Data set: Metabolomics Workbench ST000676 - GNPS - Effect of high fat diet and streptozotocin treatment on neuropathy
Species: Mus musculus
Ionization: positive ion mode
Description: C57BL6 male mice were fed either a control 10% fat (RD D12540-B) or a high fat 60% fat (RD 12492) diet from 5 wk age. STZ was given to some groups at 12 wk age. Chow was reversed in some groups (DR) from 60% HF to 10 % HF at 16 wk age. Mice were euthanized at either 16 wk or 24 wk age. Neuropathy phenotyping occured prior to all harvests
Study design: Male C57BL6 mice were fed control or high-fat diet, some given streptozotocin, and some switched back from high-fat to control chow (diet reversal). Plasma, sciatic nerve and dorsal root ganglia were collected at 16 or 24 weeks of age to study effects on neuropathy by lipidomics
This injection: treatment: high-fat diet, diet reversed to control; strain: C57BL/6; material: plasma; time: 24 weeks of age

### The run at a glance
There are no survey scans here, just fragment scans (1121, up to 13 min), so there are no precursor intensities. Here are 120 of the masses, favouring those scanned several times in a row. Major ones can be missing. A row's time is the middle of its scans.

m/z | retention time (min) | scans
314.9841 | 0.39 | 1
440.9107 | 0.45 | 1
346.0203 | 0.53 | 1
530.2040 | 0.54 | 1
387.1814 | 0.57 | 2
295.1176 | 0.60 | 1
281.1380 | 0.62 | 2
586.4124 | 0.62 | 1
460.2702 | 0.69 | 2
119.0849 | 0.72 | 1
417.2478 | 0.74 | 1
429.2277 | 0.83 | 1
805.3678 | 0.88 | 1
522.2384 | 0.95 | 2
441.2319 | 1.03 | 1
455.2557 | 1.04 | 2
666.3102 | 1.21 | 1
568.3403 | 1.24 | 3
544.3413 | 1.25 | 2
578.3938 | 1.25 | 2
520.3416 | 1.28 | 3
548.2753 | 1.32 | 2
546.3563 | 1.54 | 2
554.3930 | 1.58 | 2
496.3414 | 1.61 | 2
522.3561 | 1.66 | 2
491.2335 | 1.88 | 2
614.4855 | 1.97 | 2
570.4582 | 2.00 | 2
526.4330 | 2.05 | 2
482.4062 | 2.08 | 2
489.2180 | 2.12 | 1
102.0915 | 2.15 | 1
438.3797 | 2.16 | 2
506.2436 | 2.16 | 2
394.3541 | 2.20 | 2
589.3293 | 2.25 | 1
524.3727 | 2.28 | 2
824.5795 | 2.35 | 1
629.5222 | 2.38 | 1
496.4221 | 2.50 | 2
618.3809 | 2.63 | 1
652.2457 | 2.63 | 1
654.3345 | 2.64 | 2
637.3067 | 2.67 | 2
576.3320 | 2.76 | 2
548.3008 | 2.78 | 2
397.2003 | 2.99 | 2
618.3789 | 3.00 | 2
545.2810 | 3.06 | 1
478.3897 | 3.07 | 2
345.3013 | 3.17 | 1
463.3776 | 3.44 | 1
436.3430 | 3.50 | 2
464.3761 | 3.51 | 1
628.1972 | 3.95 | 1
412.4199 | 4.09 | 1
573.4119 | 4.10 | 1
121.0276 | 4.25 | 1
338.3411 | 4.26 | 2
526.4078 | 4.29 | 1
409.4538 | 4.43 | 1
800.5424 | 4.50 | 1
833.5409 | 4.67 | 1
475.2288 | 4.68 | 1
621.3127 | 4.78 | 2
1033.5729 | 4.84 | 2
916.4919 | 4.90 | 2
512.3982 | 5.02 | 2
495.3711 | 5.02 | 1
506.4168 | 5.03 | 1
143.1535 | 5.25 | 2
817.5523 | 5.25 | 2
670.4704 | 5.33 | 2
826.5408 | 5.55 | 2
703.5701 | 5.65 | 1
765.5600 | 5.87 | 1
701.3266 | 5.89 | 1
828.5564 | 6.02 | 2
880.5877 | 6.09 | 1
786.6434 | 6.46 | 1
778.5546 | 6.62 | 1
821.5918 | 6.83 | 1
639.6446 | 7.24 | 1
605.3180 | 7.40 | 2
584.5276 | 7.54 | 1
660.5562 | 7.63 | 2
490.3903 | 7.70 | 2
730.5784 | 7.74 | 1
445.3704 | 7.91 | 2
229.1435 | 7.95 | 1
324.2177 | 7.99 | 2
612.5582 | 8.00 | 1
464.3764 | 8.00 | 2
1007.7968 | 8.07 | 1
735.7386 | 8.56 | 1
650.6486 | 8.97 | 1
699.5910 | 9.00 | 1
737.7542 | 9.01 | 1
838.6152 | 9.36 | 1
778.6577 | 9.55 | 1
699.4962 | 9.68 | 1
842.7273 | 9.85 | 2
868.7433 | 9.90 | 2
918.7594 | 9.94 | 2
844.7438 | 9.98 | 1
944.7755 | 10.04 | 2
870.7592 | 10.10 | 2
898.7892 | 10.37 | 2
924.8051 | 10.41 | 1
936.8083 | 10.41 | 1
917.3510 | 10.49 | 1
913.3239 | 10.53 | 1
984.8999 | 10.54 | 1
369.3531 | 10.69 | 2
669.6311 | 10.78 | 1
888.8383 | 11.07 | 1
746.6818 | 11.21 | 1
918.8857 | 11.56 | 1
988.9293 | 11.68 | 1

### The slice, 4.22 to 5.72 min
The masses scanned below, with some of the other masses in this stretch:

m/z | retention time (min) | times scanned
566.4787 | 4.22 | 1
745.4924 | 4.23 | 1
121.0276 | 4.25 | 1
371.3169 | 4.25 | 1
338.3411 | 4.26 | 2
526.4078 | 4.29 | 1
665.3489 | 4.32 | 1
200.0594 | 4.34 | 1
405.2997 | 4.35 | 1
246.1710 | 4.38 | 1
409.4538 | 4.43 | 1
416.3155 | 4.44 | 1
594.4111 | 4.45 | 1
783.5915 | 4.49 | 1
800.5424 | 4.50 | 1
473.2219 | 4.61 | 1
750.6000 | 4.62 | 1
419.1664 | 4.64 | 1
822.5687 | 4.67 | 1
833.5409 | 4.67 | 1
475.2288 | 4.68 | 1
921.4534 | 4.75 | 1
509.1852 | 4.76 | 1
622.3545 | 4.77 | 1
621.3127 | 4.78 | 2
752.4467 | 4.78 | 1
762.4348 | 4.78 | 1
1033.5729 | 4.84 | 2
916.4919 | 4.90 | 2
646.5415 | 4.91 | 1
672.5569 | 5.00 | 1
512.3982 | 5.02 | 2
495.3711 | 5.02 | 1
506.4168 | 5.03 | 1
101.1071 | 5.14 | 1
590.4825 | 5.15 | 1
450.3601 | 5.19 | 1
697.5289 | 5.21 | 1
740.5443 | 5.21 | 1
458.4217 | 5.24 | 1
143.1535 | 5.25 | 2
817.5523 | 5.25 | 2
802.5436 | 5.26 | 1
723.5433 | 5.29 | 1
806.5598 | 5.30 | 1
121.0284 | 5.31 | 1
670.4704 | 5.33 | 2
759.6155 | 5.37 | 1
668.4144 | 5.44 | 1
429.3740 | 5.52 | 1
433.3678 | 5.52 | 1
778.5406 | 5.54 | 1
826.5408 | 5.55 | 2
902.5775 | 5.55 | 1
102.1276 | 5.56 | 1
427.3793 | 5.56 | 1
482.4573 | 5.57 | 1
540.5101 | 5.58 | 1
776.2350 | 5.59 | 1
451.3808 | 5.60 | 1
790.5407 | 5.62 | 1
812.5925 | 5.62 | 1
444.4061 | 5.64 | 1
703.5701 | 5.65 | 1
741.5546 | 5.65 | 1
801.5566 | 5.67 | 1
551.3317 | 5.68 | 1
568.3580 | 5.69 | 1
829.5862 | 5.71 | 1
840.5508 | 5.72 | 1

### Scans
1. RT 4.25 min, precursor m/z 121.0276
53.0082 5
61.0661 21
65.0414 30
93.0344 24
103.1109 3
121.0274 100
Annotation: C7H5O2+; most likely C7H4O2 as [M+H]+. No structure assigned.

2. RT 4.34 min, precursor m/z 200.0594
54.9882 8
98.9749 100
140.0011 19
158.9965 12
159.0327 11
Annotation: Reads as calcium adduct ion (CaC7H14NO3+). (p = 0.58)

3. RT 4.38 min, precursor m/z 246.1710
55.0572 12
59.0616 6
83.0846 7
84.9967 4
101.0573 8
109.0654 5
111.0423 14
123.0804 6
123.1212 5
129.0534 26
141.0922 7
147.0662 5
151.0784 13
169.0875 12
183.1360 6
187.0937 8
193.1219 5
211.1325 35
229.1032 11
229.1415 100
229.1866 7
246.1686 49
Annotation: Mass differences fit H2O + NH3 to 211.1325. Candidate ion formulas, none certain: C12H24NO4+ 0.77. Assuming C12H24NO4+: fragments: 229.1415 C12H21O4+, 211.1325 C12H19O3+, 193.1219 C12H17O2+, 129.0534 C6H9O3+, 123.0804 C8H11O+, 109.0654 C7H9O+, 83.0846 C6H11+. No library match.

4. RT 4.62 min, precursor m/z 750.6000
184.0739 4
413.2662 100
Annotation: Candidate ion formulas, none certain: C41H85NO8P+ 0.23. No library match.

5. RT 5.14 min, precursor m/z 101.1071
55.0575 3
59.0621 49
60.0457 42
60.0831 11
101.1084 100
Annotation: C5H13N2+; most likely C5H12N2 as [M+H]+. No structure assigned.

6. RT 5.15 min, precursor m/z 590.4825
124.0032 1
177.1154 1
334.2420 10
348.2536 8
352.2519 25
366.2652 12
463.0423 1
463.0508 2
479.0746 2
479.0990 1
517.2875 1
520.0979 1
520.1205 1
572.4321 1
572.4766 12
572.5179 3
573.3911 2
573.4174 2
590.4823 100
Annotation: C33H68NO5S+; most likely C33H67NO5S as [M+H]+. No structure assigned. (p = 0.95). Likely class: Fatty Acyls.
Peak formulas, by exact mass: 590.4823 precursor | 366.2652 C18H40NO4S+ | 352.2519 C17H38NO4S+ | 348.2536 C18H38NO3S+ | 334.2420 C17H36NO3S+
Possible structures for C33H67NO5S [M+H]+ (probability): 2-(hexadecanoylamino)-3-hydroxyheptadecane-1-sulfonic acid, CCCCCCCCCCCCCCCC(=O)NC(CS(=O)(=O)O)C(O)CCCCCCCCCCCCCC: 0.46 | CC(C)CCCCCCCCCCCCC(=O)NC(CS(=O)(=O)O)C(O)CCCCCCCCCCCC(C)C (in silico): 0.04 | other: 0.50

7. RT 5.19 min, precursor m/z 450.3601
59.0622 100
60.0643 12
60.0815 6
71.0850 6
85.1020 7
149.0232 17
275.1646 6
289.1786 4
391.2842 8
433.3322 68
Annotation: Ion formula C27H48NO4+; adduct and structure open. Another ion of the same compound would help confirm this.

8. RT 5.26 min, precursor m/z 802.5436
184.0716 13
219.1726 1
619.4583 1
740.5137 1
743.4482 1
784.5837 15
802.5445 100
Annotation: PC 38:8, C46H76NO8P, [M+H]+; phosphatidylcholine by its class-specific fragments.
Peak formulas, by exact mass: 802.5445 precursor | 219.1726 C15H23O+

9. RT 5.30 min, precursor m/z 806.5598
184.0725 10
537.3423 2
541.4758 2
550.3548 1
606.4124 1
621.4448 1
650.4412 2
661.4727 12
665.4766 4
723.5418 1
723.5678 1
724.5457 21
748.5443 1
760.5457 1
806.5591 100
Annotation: Ion formula probably C42H81NO11P+. (p = 0.51).
Peak formulas, by exact mass: 806.5591 precursor | 760.5457 C41H79NO9P+ (CH2O2 lost) | 748.5443 C40H79NO9P+ (C2H2O2 lost) | 724.5457 C38H79NO9P+ (C4H2O2 lost) | 665.4766 C35H70O9P+ (C7H11NO2 lost) | 650.4412 C33H65NO9P+ (C9H16O2 lost) | 621.4448 C33H66O8P+ (C9H15NO3 lost) | 606.4124 C31H61NO8P+ | 541.4758 C33H66O3P+ | 184.0725 C5H15NO4P+

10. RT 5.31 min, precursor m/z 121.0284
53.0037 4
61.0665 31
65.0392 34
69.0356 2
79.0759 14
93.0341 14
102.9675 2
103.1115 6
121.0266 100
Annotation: Fragments with one fitting formula: 93.0341 C6H5O+, 65.0392 C5H5+. No formula scored well. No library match.

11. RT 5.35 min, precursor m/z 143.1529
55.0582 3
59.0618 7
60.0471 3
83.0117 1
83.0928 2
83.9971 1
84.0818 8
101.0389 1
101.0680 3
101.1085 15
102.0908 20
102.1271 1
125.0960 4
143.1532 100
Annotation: Fragments with one fitting formula: 102.1271 C6H16N+. No formula scored well. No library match.

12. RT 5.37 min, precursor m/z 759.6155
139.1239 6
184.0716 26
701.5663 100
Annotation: Ion formula probably C44H85N2NaO4P+. A better scan would help confirm this. (p = 0.71).
Peak formulas, by exact mass: 701.5663 C41H79N2NaO3P+ (C3H6O lost) | 139.1239 C8H15N2+

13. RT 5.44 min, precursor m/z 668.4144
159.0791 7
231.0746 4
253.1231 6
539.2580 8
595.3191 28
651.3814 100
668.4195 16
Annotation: Mass differences fit NH3 to 651.3814. Candidate ion formulas, none certain: C32H63NO11P+ 0.19. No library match.

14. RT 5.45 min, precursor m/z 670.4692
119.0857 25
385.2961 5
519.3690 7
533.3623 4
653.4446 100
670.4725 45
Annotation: C40H64NO7+; most likely C40H60O7 as [M+NH4]+. No structure assigned. (p = 0.79).
Peak formulas, by exact mass: 670.4725 precursor | 653.4446 C40H61O7+ (NH3 lost) | 519.3690 C31H51O6+ (C9H13NO lost) | 385.2961 C22H41O5+ | 119.0857 C9H11+

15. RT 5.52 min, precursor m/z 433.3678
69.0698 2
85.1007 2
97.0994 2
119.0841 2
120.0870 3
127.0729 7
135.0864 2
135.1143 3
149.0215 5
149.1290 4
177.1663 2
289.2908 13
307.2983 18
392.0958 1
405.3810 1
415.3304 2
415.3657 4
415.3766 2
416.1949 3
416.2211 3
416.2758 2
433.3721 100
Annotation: Fragments with one fitting formula: 85.1007 C6H13+, 69.0698 C5H9+. No formula scored well. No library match.

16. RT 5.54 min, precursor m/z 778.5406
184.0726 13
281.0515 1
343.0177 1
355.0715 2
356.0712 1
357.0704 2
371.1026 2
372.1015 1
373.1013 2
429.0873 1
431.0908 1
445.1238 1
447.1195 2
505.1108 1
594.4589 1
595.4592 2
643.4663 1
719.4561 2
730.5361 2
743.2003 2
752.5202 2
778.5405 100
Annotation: C44H77NO8P+; most likely C44H76NO8P as [M+H]+. No structure assigned. (p = 0.91). Likely class: Glycerophospholipids.
Peak formulas, by exact mass: 778.5405 precursor | 752.5202 C42H75NO8P+ (C2H2 lost) | 371.1026 C20H20O5P+ | 355.0715 C19H16O5P+ | 184.0726 C5H15NO4P+

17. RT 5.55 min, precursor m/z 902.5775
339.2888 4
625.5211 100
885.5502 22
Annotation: Ion formula C47H85NO13P+; adduct and structure open. (p = 1.00). Likely class: Glycerophospholipids.
Peak formulas, by exact mass: 885.5502 C47H82O13P+ (NH3 lost) | 339.2888 C21H39O3+

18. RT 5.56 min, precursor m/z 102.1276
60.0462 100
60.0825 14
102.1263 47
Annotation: Ion formula probably C6H16N+.

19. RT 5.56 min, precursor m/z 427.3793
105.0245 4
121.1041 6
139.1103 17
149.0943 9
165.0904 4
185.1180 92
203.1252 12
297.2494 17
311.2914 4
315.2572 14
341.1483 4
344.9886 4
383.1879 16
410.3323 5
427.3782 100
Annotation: C26H51O4+; most likely C26H50O4 as [M+H]+. No structure assigned. A better scan would help confirm this. (p = 0.87).
Peak formulas, by exact mass: 427.3782 precursor | 185.1180 C10H17O3+ | 165.0904 C10H13O2+

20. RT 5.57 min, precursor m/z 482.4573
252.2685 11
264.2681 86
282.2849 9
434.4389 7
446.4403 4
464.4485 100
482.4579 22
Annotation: Level 3: C30H59NO3 | [M+H]+ | Cer 18:1;O2/12:0 or isomer. Compound class: ceramide.
Peak formulas, by exact mass: 482.4579 precursor | 464.4485 C30H58NO2+ (H2O lost) | 264.2681 C18H34N+ | 252.2685 C17H34N+

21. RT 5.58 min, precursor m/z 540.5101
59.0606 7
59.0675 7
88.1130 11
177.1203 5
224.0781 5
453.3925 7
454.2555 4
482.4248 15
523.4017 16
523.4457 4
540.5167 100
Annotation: Fragments with one fitting formula: 88.1130 C5H14N+, 59.0606 C2H7N2+. No formula scored well. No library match.

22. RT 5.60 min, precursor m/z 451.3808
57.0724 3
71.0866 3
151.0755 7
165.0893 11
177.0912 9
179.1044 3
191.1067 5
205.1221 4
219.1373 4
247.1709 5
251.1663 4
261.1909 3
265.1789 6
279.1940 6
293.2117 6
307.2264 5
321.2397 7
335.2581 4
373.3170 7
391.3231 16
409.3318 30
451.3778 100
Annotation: Mass differences fit C3H6 to 409.3318. No formula scored well. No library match.

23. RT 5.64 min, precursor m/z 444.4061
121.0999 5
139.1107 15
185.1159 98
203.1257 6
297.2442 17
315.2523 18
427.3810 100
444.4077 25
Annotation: Comes out with scan 19, and the two masses fit one molecule, C26H50O4, as [M+H]+ there and [M+NH4]+ here. The ion is then C26H54NO4+.
Peak formulas, by exact mass: 444.4077 precursor | 315.2523 C18H35O4+ (C8H19N lost) | 185.1159 C10H17O3+ | 139.1107 C9H15O+ | 121.0999 C9H13+

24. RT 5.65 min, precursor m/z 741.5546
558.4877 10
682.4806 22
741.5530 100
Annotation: C39H79N2NaO7P+; most likely C39H79N2O7P as [M+Na]+. No structure assigned. (p = 0.97).
Peak formulas, by exact mass: 741.5530 precursor | 682.4806 C36H70NNaO7P+ (C3H9N lost)

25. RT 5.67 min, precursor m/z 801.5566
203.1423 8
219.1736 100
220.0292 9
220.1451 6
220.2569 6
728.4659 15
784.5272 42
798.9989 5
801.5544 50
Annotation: Tentatively Irganox 3114, CC(C)(C)c1cc(Cn2c(=O)n(Cc3cc(C(C)(C)C)c(O)c(C(C)(C)C)c3)c(=O)n(Cc3cc(C(C)(C)C)c(O)c(C(C)(C)C)c3)c2=O)cc(C(C)(C)C)c1O (C48H69N3O6, [M+NH4]+). (p = 0.66). Likely class: Benzene and substituted derivatives.
Peak formulas, by exact mass: 801.5544 precursor | 784.5272 C48H70N3O6+ (NH3 lost) | 728.4659 C44H62N3O6+ (C4H11N lost) | 220.1451 C12H18N3O+ | 219.1736 C15H23O+ | 203.1423 C14H19O+
Possible structures for C48H69N3O6 [M+NH4]+ (probability): Irganox 3114, CC(C)(C)c1cc(Cn2c(=O)n(Cc3cc(C(C)(C)C)c(O)c(C(C)(C)C)c3)c(=O)n(Cc3cc(C(C)(C)C)c(O)c(C(C)(C)C)c3)c2=O)cc(C(C)(C)C)c1O: 0.66 | other: 0.34

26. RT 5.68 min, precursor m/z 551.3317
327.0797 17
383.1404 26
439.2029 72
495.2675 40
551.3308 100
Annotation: Tentatively bis(2,4-ditert-butylphenyl) phenyl phosphate, CC(C)(C)c1ccc(OP(=O)(Oc2ccccc2)Oc2ccc(C(C)(C)C)cc2C(C)(C)C)c(C(C)(C)C)c1 (C34H47O4P, [M+H]+). (p = 0.55). Likely class: Organic phosphoric acids and derivatives.
Peak formulas, by exact mass: 551.3308 precursor | 495.2675 C30H40O4P+ (C4H8 lost) | 439.2029 C26H32O4P+ (C8H16 lost) | 383.1404 C22H24O4P+ (C12H24 lost) | 327.0797 C18H16O4P+
Possible structures for C34H47O4P [M+H]+ (probability): bis(2,4-ditert-butylphenyl) phenyl phosphate, CC(C)(C)c1ccc(OP(=O)(Oc2ccccc2)Oc2ccc(C(C)(C)C)cc2C(C)(C)C)c(C(C)(C)C)c1: 0.55 | other: 0.45

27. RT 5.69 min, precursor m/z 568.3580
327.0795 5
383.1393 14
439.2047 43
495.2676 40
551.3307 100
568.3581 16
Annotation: Elutes with scan 26, and the two masses fit one molecule, C34H47O4P, as [M+H]+ there and [M+NH4]+ here. The ion is then C34H51NO4P+.
Peak formulas, by exact mass: 568.3581 precursor | 551.3307 C34H48O4P+ (NH3 lost) | 495.2676 C30H40O4P+ (C4H11N lost) | 439.2047 C26H32O4P+ (C8H19N lost) | 383.1393 C22H24O4P+ (C12H27N lost) | 327.0795 C18H16O4P+
Possible structures for C34H47O4P [M+NH4]+ (probability): bis(2,4-ditert-butylphenyl) phenyl phosphate, CC(C)(C)c1ccc(OP(=O)(Oc2ccccc2)Oc2ccc(C(C)(C)C)cc2C(C)(C)C)c(C(C)(C)C)c1: 0.22 | CC(C)(C)c1ccc(OP(=O)(Oc2ccc(C(C)(C)C)cc2)Oc2ccc(C(C)(C)C)cc2C(C)(C)C)cc1 (in silico): 0.12 | other: 0.66

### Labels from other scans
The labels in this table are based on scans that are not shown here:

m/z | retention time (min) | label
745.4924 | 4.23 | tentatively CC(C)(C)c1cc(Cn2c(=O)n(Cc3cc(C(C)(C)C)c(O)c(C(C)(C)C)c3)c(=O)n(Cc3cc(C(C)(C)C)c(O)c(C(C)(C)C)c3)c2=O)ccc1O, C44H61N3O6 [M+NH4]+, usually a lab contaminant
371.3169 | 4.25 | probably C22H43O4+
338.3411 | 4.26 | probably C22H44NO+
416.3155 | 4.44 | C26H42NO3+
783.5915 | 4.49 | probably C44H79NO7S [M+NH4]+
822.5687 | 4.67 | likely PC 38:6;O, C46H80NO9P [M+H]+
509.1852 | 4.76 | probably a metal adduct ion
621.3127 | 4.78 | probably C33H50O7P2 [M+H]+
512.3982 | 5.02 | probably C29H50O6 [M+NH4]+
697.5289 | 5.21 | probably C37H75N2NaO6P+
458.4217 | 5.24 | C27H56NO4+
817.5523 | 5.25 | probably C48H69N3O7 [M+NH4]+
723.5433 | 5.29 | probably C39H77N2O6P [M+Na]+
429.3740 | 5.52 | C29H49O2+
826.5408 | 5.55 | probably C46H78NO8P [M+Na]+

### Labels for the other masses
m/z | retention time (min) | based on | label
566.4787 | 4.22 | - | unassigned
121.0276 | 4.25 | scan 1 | probably C7H4O2 [M+H]+
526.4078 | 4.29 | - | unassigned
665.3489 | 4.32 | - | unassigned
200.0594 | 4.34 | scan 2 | probably a calcium adduct ion
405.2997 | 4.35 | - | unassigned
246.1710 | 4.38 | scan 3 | unassigned
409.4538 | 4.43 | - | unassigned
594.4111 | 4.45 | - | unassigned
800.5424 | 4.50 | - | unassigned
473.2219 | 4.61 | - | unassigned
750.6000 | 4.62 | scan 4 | unassigned
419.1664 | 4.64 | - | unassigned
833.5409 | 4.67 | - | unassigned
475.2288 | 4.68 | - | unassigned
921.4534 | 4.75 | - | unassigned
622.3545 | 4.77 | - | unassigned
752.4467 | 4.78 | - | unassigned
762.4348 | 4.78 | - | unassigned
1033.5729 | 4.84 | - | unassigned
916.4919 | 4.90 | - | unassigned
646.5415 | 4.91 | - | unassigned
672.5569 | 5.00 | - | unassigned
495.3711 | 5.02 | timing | probably [M+H]+ of the molecule that gives 512.3982 (C29H50O6)
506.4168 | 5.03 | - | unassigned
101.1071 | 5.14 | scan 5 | probably C5H12N2 [M+H]+
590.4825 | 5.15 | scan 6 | probably C33H67NO5S [M+H]+
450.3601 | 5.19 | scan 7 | probably C27H48NO4+
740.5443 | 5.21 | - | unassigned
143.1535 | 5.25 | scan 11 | unassigned
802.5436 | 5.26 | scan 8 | PC 38:8, C46H76NO8P [M+H]+
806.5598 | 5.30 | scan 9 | tentatively C42H81NO11P+
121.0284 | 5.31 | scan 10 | unassigned
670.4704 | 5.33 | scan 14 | probably C40H60O7 [M+NH4]+
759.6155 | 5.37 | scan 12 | tentatively C44H85N2NaO4P+
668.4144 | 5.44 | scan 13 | unassigned
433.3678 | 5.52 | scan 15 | unassigned
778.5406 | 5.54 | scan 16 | probably C44H76NO8P [M+H]+
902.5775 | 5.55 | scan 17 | C47H85NO13P+
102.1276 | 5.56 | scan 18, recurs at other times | tentatively C6H16N+ (perhaps background, or a peak's tail)
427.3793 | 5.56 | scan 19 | probably C26H50O4 [M+H]+
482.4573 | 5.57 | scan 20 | tentatively Cer 18:1;O2/12:0 or an isomer, C30H59NO3 [M+H]+
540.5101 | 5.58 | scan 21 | unassigned
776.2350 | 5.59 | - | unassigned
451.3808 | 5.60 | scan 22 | unassigned
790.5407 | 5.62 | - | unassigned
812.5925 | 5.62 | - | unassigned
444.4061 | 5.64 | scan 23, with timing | probably [M+NH4]+ of the molecule that gives 427.3793 (C26H50O4)
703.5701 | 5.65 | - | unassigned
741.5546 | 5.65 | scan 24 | probably C39H79N2O7P [M+Na]+
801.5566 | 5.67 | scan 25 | tentatively Irganox 3114, C48H69N3O6 [M+NH4]+, usually a lab contaminant
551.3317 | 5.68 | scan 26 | tentatively bis(2,4-ditert-butylphenyl) phenyl phosphate, C34H47O4P [M+H]+, usually a lab contaminant
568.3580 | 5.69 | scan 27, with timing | probably [M+NH4]+ of the molecule that gives 551.3317 (tentatively bis(2,4-ditert-butylphenyl) phenyl phosphate), usually a lab contaminant
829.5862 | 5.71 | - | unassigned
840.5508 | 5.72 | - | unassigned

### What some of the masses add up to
- At 5.02 min, 2 masses probably come from one molecule, C29H50O6: 512.3982 [M+NH4]+ and 495.3711 [M+H]+.
- At 5.56 min, 2 masses probably come from one molecule, C26H50O4: 427.3793 [M+H]+ and 444.4061 [M+NH4]+.
- At 5.68 min, 2 masses probably come from one molecule, tentatively bis(2,4-ditert-butylphenyl) phenyl phosphate (C34H47O4P), usually a lab contaminant: 551.3317 [M+H]+ and 568.3580 [M+NH4]+.